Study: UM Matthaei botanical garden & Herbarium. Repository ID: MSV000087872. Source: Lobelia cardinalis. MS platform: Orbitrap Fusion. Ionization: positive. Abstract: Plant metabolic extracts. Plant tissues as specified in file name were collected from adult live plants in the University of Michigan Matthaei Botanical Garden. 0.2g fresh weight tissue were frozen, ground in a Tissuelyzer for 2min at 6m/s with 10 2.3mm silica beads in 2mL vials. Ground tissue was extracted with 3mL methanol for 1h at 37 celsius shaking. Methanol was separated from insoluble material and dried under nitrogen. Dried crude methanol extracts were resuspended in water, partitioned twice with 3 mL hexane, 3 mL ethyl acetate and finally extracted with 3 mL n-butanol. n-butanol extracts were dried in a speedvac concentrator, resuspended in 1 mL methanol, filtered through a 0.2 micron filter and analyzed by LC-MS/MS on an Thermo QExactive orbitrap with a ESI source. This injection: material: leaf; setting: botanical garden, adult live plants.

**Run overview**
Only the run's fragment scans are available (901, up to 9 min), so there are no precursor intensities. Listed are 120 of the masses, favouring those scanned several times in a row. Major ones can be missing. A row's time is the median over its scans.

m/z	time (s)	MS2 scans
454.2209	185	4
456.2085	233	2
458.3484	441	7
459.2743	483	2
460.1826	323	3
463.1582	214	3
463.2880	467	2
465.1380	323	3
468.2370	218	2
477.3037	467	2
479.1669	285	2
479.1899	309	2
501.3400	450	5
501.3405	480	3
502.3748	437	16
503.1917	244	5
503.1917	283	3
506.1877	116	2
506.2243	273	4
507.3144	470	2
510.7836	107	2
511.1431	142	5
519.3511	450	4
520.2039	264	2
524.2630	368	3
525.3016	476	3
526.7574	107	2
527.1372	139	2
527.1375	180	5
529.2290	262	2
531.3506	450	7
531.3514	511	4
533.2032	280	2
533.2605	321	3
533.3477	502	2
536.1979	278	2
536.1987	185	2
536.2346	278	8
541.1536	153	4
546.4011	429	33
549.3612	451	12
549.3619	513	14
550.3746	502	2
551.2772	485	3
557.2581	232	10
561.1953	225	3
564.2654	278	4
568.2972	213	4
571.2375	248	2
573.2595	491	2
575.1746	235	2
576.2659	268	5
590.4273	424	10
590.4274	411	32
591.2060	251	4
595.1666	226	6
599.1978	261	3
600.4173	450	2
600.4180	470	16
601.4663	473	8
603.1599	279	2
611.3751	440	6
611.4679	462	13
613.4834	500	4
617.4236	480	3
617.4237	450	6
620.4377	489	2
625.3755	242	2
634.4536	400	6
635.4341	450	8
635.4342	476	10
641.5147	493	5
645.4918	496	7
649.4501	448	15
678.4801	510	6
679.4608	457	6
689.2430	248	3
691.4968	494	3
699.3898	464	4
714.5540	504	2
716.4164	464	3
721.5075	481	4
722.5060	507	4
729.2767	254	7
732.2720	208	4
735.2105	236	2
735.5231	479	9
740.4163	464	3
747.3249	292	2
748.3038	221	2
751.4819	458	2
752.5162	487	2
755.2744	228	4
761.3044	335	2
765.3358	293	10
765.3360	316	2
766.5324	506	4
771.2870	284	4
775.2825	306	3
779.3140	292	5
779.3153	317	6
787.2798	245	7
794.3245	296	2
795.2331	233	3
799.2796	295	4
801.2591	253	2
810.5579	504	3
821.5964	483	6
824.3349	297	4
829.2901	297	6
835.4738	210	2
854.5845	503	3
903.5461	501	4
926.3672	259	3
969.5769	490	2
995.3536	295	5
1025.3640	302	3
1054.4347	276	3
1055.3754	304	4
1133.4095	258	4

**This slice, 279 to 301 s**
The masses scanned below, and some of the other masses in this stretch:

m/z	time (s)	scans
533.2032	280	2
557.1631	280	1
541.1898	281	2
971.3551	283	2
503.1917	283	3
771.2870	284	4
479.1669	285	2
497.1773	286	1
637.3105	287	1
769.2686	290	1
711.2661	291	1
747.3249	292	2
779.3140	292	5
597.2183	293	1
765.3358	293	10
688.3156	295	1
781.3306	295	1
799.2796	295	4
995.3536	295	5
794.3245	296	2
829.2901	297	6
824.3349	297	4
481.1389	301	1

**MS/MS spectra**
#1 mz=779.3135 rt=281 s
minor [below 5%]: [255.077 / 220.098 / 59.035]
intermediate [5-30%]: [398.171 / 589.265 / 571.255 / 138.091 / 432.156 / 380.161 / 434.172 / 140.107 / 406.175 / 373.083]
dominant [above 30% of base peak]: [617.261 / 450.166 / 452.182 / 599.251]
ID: C39H47N4O13+; most likely C39H46N4O13 as [M+H]+. No structure assigned.
Peaks: 138.091 = C8H12NO+; 140.107 = C8H14NO+; 220.098 = C12H14NO3+; 255.077 = C14H11N2O3+; 380.161 = C21H22N3O4+; 398.171 = C21H24N3O5+; 432.156 = C24H22N3O5+; 434.172 = C24H24N3O5+; 450.166 = C24H24N3O6+; 452.182 = C24H26N3O6+; 599.251 = C33H35N4O7+; 617.261 = C33H37N4O8+

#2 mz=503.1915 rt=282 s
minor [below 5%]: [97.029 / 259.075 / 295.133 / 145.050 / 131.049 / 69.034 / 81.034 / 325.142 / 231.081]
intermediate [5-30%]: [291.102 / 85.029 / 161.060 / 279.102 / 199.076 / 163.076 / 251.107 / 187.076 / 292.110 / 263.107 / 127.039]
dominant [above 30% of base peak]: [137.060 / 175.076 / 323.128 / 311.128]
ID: Ion formula C26H31O10+; adduct and structure open.
Peaks: 85.029 = C4H5O2+; 97.029 = C5H5O2+; 127.039 = C6H7O3+; 137.060 = C8H9O2+; 161.060 = C10H9O2+; 163.076 = C10H11O2+; 175.076 = C11H11O2+; 187.076 = C12H11O2+; 199.076 = C13H11O2+; 251.107 = C17H15O2+; 259.075 = C18H11O2+; 263.107 = C18H15O2+; 279.102 = C18H15O3+; 291.102 = C19H15O3+; 295.133 = C19H19O3+; 311.128 = C19H19O4+; 323.128 = C20H19O4+

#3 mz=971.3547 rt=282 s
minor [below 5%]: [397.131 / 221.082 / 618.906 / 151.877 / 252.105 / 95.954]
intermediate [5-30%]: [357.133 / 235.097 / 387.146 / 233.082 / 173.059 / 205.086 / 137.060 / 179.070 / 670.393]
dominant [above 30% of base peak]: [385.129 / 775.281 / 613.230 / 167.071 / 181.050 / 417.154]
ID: C48H59O21+; most likely C48H58O21 as [M+H]+. No structure assigned.
Peaks: 137.060 = C8H9O2+; 167.071 = C9H11O3+; 173.059 = C11H9O2+; 179.070 = C10H11O3+; 181.050 = C9H9O4+; 205.086 = C12H13O3+; 221.082 = C12H13O4+; 233.082 = C13H13O4+; 235.097 = C13H15O4+; 357.133 = C20H21O6+; 385.129 = C21H21O7+; 387.146 = C21H23O7+; 417.154 = C22H25O8+; 613.230 = C32H37O12+; 775.281 = C38H47O17+

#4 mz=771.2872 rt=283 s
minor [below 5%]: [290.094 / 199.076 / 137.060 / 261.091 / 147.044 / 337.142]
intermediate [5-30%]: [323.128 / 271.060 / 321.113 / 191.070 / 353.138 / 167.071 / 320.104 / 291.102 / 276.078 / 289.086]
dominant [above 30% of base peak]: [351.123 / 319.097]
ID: C37H48NaO16+; most likely C37H48O16 as [M+Na]+. No structure assigned. This scan alone may not settle the call.
Peaks: 167.071 = C9H11O3+; 191.070 = C11H11O3+; 271.060 = C15H11O5+; 289.086 = C19H13O3+; 291.102 = C19H15O3+; 319.097 = C20H15O4+; 321.113 = C20H17O4+; 323.128 = C20H19O4+; 351.123 = C21H19O5+

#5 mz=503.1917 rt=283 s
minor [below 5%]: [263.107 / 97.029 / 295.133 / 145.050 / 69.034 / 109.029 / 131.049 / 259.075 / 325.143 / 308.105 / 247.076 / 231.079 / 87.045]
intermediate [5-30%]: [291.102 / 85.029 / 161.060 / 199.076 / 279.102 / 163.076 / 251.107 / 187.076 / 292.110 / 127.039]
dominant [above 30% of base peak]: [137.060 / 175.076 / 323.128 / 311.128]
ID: Ion formula C26H31O10+; adduct and structure open.
Peaks: 85.029 = C4H5O2+; 97.029 = C5H5O2+; 127.039 = C6H7O3+; 137.060 = C8H9O2+; 161.060 = C10H9O2+; 163.076 = C10H11O2+; 175.076 = C11H11O2+; 187.076 = C12H11O2+; 199.076 = C13H11O2+; 251.107 = C17H15O2+; 263.107 = C18H15O2+; 279.102 = C18H15O3+; 291.102 = C19H15O3+; 311.128 = C19H19O4+; 323.128 = C20H19O4+

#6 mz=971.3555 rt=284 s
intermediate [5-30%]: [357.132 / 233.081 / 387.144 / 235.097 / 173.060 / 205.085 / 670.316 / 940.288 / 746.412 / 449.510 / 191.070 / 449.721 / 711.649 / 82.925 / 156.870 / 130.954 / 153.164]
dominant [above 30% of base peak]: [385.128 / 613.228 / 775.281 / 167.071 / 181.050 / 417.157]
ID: C48H59O21+; most likely C48H58O21 as [M+H]+. No structure assigned.
Peaks: 153.164 = C11H21+; 167.071 = C9H11O3+; 173.060 = C11H9O2+; 181.050 = C9H9O4+; 191.070 = C11H11O3+; 205.085 = C12H13O3+; 233.081 = C13H13O4+; 235.097 = C13H15O4+; 357.132 = C20H21O6+; 385.128 = C21H21O7+; 387.144 = C21H23O7+; 613.228 = C32H37O12+; 775.281 = C38H47O17+

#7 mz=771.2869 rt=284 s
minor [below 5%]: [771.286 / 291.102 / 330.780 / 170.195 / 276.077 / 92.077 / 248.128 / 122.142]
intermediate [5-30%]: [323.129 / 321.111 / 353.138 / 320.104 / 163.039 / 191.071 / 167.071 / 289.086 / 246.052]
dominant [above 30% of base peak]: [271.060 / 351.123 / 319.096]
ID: C37H48NaO16+; most likely C37H48O16 as [M+Na]+. No structure assigned. This scan alone may not settle the call.
Structure candidates for C37H48O16 [M+Na]+, most likely first: 9% COc1cc(C(O)C(CO)Oc2c(OC)cc(C3Oc4c(OC)cc(CCCO)cc4C3CO)cc2OC)ccc1OC1OC(CO)C(O)C(O)C1O (in silico); 5% COc1cc(CC2COC(c3cc(OC)c(OC(CO)C(O)c4ccc(OC5OC(CO)C(O)C(O)C5O)c(OC)c4)c(OC)c3)C2CO)ccc1O (in silico); 86% none of these
Peaks: 163.039 = C9H7O3+; 167.071 = C9H11O3+; 191.071 = C11H11O3+; 271.060 = C15H11O5+; 289.086 = C19H13O3+; 291.102 = C19H15O3+; 319.096 = C20H15O4+; 323.129 = C20H19O4+; 351.123 = C21H19O5+; 353.138 = C21H21O5+; 771.286 = C37H48NaO16+ (precursor)

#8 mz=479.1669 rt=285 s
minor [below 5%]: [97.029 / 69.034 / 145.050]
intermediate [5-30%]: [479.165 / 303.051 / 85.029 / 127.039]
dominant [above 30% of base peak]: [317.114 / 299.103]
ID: C22H27N2O10+; most likely C22H26N2O10 as [M+H]+. No structure assigned.
Peaks: 85.029 = C4H5O2+; 97.029 = C5H5O2+; 127.039 = C6H7O3+; 299.103 = C16H15N2O4+; 303.051 = C15H11O7+; 317.114 = C16H17N2O5+; 479.165 = C22H27N2O10+ (precursor)

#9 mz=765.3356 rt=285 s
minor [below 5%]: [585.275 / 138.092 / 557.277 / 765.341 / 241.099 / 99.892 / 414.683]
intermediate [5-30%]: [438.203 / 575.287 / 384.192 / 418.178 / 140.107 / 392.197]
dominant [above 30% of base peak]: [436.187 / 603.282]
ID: C39H49N4O12+; most likely C39H48N4O12 as [M+H]+. No structure assigned. This scan alone may not settle the call.
Peaks: 138.092 = C8H12NO+; 140.107 = C8H14NO+; 384.192 = C21H26N3O4+; 392.197 = C23H26N3O3+; 436.187 = C24H26N3O5+; 438.203 = C24H28N3O5+; 603.282 = C33H39N4O7+; 765.341 = C39H49N4O12+ (precursor)

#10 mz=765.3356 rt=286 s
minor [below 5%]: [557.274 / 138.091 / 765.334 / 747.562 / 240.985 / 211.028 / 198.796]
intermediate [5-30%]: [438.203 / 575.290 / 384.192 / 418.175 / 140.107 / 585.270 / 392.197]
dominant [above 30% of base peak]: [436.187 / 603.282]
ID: C39H49N4O12+; most likely C39H48N4O12 as [M+H]+. No structure assigned. This scan alone may not settle the call.
Peaks: 140.107 = C8H14NO+; 384.192 = C21H26N3O4+; 392.197 = C23H26N3O3+; 418.175 = C24H24N3O4+; 436.187 = C24H26N3O5+; 438.203 = C24H28N3O5+; 603.282 = C33H39N4O7+; 765.334 = C39H49N4O12+ (precursor)

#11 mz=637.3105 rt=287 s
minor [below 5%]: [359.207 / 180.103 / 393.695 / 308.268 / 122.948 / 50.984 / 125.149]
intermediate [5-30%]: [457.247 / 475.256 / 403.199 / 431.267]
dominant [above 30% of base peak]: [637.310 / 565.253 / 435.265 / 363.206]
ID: Neutral losses: C6H10O5 to 475.256, C6H12O6 to 457.247. Candidate ion formulas, none certain: C33H46N2NaO9+, score 0.11.

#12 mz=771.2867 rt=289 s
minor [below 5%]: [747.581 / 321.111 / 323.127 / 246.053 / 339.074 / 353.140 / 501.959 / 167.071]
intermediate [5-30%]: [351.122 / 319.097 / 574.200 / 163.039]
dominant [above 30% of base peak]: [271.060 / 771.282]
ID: C37H48NaO16+; most likely C37H48O16 as [M+Na]+. No structure assigned. This scan alone may not settle the call.
Structure candidates for C37H48O16 [M+Na]+, most likely first: 10% COc1cc(C(O)C(CO)Oc2c(OC)cc(C3Oc4c(OC)cc(CCCO)cc4C3CO)cc2OC)ccc1OC1OC(CO)C(O)C(O)C1O (in silico); 6% COc1cc(CC2COC(c3cc(OC)c(OC(CO)C(O)c4ccc(OC5OC(CO)C(O)C(O)C5O)c(OC)c4)c(OC)c3)C2CO)ccc1O (in silico); 84% none of these
Peaks: 163.039 = C9H7O3+; 271.060 = C15H11O5+; 319.097 = C20H15O4+; 771.282 = C37H48NaO16+ (precursor)

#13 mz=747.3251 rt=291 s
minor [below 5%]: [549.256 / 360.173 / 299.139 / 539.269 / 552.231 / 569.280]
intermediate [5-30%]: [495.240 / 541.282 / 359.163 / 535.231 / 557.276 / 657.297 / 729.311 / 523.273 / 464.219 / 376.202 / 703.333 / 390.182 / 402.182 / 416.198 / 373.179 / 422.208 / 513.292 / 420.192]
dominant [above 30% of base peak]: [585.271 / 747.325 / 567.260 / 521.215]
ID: Comes out with scan 9, and the two masses fit one molecule, C39H48N4O12, as [M+H]+ there and [M+H-H2O]+ here. So this ion is probably C39H47N4O11+.
Peaks: 299.139 = C17H19N2O3+; 359.163 = C24H23O3+; 373.179 = C25H25O3+; 376.202 = C23H26N3O2+; 390.182 = C23H24N3O3+; 402.182 = C24H24N3O3+; 416.198 = C25H26N3O3+; 420.192 = C24H26N3O4+; 422.208 = C24H28N3O4+; 464.219 = C26H30N3O5+; 567.260 = C33H35N4O5+; 585.271 = C33H37N4O6+; 703.333 = C38H47N4O9+ (loss of CO2); 729.311 = C39H45N4O10+ (loss of H2O); 747.325 = C39H47N4O11+ (precursor)

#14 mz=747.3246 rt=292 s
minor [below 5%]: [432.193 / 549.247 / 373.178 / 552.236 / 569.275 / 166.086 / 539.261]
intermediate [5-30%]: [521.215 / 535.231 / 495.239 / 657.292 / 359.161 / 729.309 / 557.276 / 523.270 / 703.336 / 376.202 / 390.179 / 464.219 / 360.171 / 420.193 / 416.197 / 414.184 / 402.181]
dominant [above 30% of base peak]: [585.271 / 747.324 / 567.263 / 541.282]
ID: Comes out with scan 9, and together they fit one molecule, C39H48N4O12, as [M+H]+ there and [M+H-H2O]+ here. That would make the ion C39H47N4O11+.
Peaks: 166.086 = C9H12NO2+; 359.161 = C19H23N2O5+; 360.171 = C22H22N3O2+; 376.202 = C23H26N3O2+; 390.179 = C20H26N2O6+•; 402.181 = C24H24N3O3+; 416.197 = C25H26N3O3+; 420.193 = C24H26N3O4+; 432.193 = C25H26N3O4+; 464.219 = C26H30N3O5+; 585.271 = C33H37N4O6+; 657.292 = C36H41N4O8+ (loss of C3H6O3); 703.336 = C38H47N4O9+ (loss of CO2); 747.324 = C39H47N4O11+ (precursor)

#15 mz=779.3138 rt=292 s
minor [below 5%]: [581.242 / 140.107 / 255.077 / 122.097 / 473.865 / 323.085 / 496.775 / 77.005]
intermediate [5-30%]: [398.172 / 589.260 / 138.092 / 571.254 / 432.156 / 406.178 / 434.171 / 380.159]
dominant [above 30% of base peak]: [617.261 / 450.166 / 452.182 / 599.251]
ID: C39H47N4O13+; most likely C39H46N4O13 as [M+H]+. No structure assigned.
Peaks: 138.092 = C8H12NO+; 140.107 = C8H14NO+; 398.172 = C21H24N3O5+; 432.156 = C24H22N3O5+; 434.171 = C24H24N3O5+; 450.166 = C24H24N3O6+; 452.182 = C24H26N3O6+; 599.251 = C33H35N4O7+; 617.261 = C33H37N4O8+

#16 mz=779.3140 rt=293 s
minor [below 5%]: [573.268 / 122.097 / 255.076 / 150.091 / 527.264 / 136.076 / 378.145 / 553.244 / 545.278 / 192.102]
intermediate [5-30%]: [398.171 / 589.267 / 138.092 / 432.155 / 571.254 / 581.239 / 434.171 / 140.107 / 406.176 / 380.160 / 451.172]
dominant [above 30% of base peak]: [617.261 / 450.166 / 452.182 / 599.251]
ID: C39H47N4O13+; most likely C39H46N4O13 as [M+H]+. No structure assigned.
Peaks: 122.097 = C8H12N+; 138.092 = C8H12NO+; 140.107 = C8H14NO+; 380.160 = C21H22N3O4+; 398.171 = C21H24N3O5+; 406.176 = C23H24N3O4+; 432.155 = C24H22N3O5+; 434.171 = C24H24N3O5+; 450.166 = C24H24N3O6+; 452.182 = C24H26N3O6+; 599.251 = C33H35N4O7+; 617.261 = C33H37N4O8+

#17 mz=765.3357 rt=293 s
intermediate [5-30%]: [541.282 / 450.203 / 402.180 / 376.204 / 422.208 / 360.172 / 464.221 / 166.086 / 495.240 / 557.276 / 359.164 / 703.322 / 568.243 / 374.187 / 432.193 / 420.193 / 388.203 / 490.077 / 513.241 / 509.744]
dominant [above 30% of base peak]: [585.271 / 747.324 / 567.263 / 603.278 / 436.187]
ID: C39H49N4O12+; most likely C39H48N4O12 as [M+H]+. No structure assigned.
Peaks: 166.086 = C9H12NO2+; 359.164 = C24H23O3+; 374.187 = C23H24N3O2+; 388.203 = C24H26N3O2+; 402.180 = C24H24N3O3+; 420.193 = C24H26N3O4+; 422.208 = C24H28N3O4+; 432.193 = C25H26N3O4+; 436.187 = C24H26N3O5+; 450.203 = C25H28N3O5+; 490.077 = C25H16NO10+; 568.243 = C33H34N3O6+; 585.271 = C33H37N4O6+; 603.278 = C32H43O11+; 747.324 = C39H47N4O11+ (loss of H2O)

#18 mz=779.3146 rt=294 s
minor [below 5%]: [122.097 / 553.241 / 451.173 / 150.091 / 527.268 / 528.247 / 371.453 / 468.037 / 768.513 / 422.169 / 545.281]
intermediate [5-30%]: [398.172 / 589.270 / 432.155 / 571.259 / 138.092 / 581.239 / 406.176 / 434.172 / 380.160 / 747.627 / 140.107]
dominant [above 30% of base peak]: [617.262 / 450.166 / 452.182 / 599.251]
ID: C39H47N4O13+; most likely C39H46N4O13 as [M+H]+. No structure assigned.
Peaks: 122.097 = C8H12N+; 138.092 = C8H12NO+; 140.107 = C8H14NO+; 150.091 = C9H12NO+; 380.160 = C21H22N3O4+; 398.172 = C21H24N3O5+; 406.176 = C23H24N3O4+; 432.155 = C24H22N3O5+; 434.172 = C24H24N3O5+; 450.166 = C24H24N3O6+; 451.173 = C21H27N2O9+; 452.182 = C24H26N3O6+; 599.251 = C33H35N4O7+; 617.262 = C33H37N4O8+

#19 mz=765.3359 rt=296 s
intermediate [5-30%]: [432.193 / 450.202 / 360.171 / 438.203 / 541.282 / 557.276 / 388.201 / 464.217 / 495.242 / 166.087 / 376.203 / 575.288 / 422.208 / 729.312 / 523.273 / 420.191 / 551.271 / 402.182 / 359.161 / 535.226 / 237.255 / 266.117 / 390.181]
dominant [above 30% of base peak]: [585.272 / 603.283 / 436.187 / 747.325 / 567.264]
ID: C39H49N4O12+; most likely C39H48N4O12 as [M+H]+. No structure assigned. This scan alone may not settle the call.
Peaks: 166.087 = C9H12NO2+; 266.117 = C17H16NO2+; 359.161 = C19H23N2O5+; 360.171 = C22H22N3O2+; 376.203 = C23H26N3O2+; 388.201 = C24H26N3O2+; 390.181 = C23H24N3O3+; 402.182 = C24H24N3O3+; 420.191 = C24H26N3O4+; 422.208 = C24H28N3O4+; 432.193 = C25H26N3O4+; 436.187 = C24H26N3O5+; 438.203 = C24H28N3O5+; 450.202 = C25H28N3O5+; 464.217 = C26H30N3O5+; 535.226 = C21H35N4O12+; 585.272 = C33H37N4O6+; 603.283 = C33H39N4O7+; 729.312 = C39H45N4O10+ (loss of 2 H2O); 747.325 = C39H47N4O11+ (loss of H2O)

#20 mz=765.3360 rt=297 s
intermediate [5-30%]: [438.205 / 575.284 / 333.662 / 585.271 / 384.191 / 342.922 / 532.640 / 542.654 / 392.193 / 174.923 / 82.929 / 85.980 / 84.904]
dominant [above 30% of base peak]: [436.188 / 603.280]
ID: C39H49N4O12+; most likely C39H48N4O12 as [M+H]+. No structure assigned. Likely class: Tetrapyrroles and derivatives. This scan alone may not settle the call.
Peaks: 384.191 = C21H26N3O4+; 392.193 = C17H30NO9+; 436.188 = C24H26N3O5+; 585.271 = C33H37N4O6+

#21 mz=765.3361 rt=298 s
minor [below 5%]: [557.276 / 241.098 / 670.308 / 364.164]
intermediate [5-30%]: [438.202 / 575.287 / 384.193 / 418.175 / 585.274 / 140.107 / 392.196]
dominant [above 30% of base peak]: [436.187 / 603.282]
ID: C39H49N4O12+; most likely C39H48N4O12 as [M+H]+. No structure assigned. This scan alone may not settle the call.
Peaks: 140.107 = C8H14NO+; 241.098 = C14H13N2O2+; 384.193 = C21H26N3O4+; 392.196 = C23H26N3O3+; 418.175 = C24H24N3O4+; 436.187 = C24H26N3O5+; 438.202 = C24H28N3O5+; 603.282 = C33H39N4O7+

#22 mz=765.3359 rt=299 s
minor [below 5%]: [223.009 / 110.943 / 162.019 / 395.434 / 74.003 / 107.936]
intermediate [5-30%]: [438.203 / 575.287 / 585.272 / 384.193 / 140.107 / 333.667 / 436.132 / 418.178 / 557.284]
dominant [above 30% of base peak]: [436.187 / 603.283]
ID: C39H49N4O12+; most likely C39H48N4O12 as [M+H]+. No structure assigned. This scan alone may not settle the call.
Peaks: 140.107 = C8H14NO+; 384.193 = C21H26N3O4+; 418.178 = C24H24N3O4+; 436.187 = C24H26N3O5+; 438.203 = C24H28N3O5+; 585.272 = C33H37N4O6+; 603.283 = C33H39N4O7+

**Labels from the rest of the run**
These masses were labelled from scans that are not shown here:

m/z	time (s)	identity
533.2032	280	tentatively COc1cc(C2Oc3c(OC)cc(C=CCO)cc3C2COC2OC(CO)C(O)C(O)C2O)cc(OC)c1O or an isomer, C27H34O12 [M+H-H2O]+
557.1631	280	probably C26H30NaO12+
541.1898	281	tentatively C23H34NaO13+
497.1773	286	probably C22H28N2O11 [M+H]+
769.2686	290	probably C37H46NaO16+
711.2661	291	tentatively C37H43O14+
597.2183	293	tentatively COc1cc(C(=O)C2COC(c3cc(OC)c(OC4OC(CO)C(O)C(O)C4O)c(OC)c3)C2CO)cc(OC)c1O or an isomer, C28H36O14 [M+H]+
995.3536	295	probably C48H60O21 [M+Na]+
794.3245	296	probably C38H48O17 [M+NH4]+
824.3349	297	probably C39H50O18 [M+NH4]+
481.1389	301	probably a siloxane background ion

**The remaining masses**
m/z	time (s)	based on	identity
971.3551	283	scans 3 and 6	probably C48H58O21 [M+H]+
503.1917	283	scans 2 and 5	C26H31O10+
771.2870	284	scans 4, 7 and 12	probably C37H48O16 [M+Na]+
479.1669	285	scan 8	probably C22H26N2O10 [M+H]+
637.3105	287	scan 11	unassigned
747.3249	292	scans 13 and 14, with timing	probably [M+H-H2O]+ of the molecule that gives 765.3358 (C39H48N4O12)
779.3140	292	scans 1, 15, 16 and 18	probably C39H46N4O13 [M+H]+
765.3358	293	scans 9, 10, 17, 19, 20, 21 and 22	probably C39H48N4O12 [M+H]+
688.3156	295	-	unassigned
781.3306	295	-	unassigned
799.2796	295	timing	probably [M+Na]+ of the molecule that gives 794.3245 (C38H48O17)
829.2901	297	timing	probably [M+Na]+ of the molecule that gives 824.3349 (C39H50O18)

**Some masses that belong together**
- At 293 s, 2 masses probably come from one molecule, C39H48N4O12: 765.3358 [M+H]+ and 747.3249 [M+H-H2O]+.
- At 296 s, 2 masses probably come from one molecule, C38H48O17: 794.3245 [M+NH4]+ and 799.2796 [M+Na]+.
- At 297 s, 2 masses probably come from one molecule, C39H50O18: 824.3349 [M+NH4]+ and 829.2901 [M+Na]+.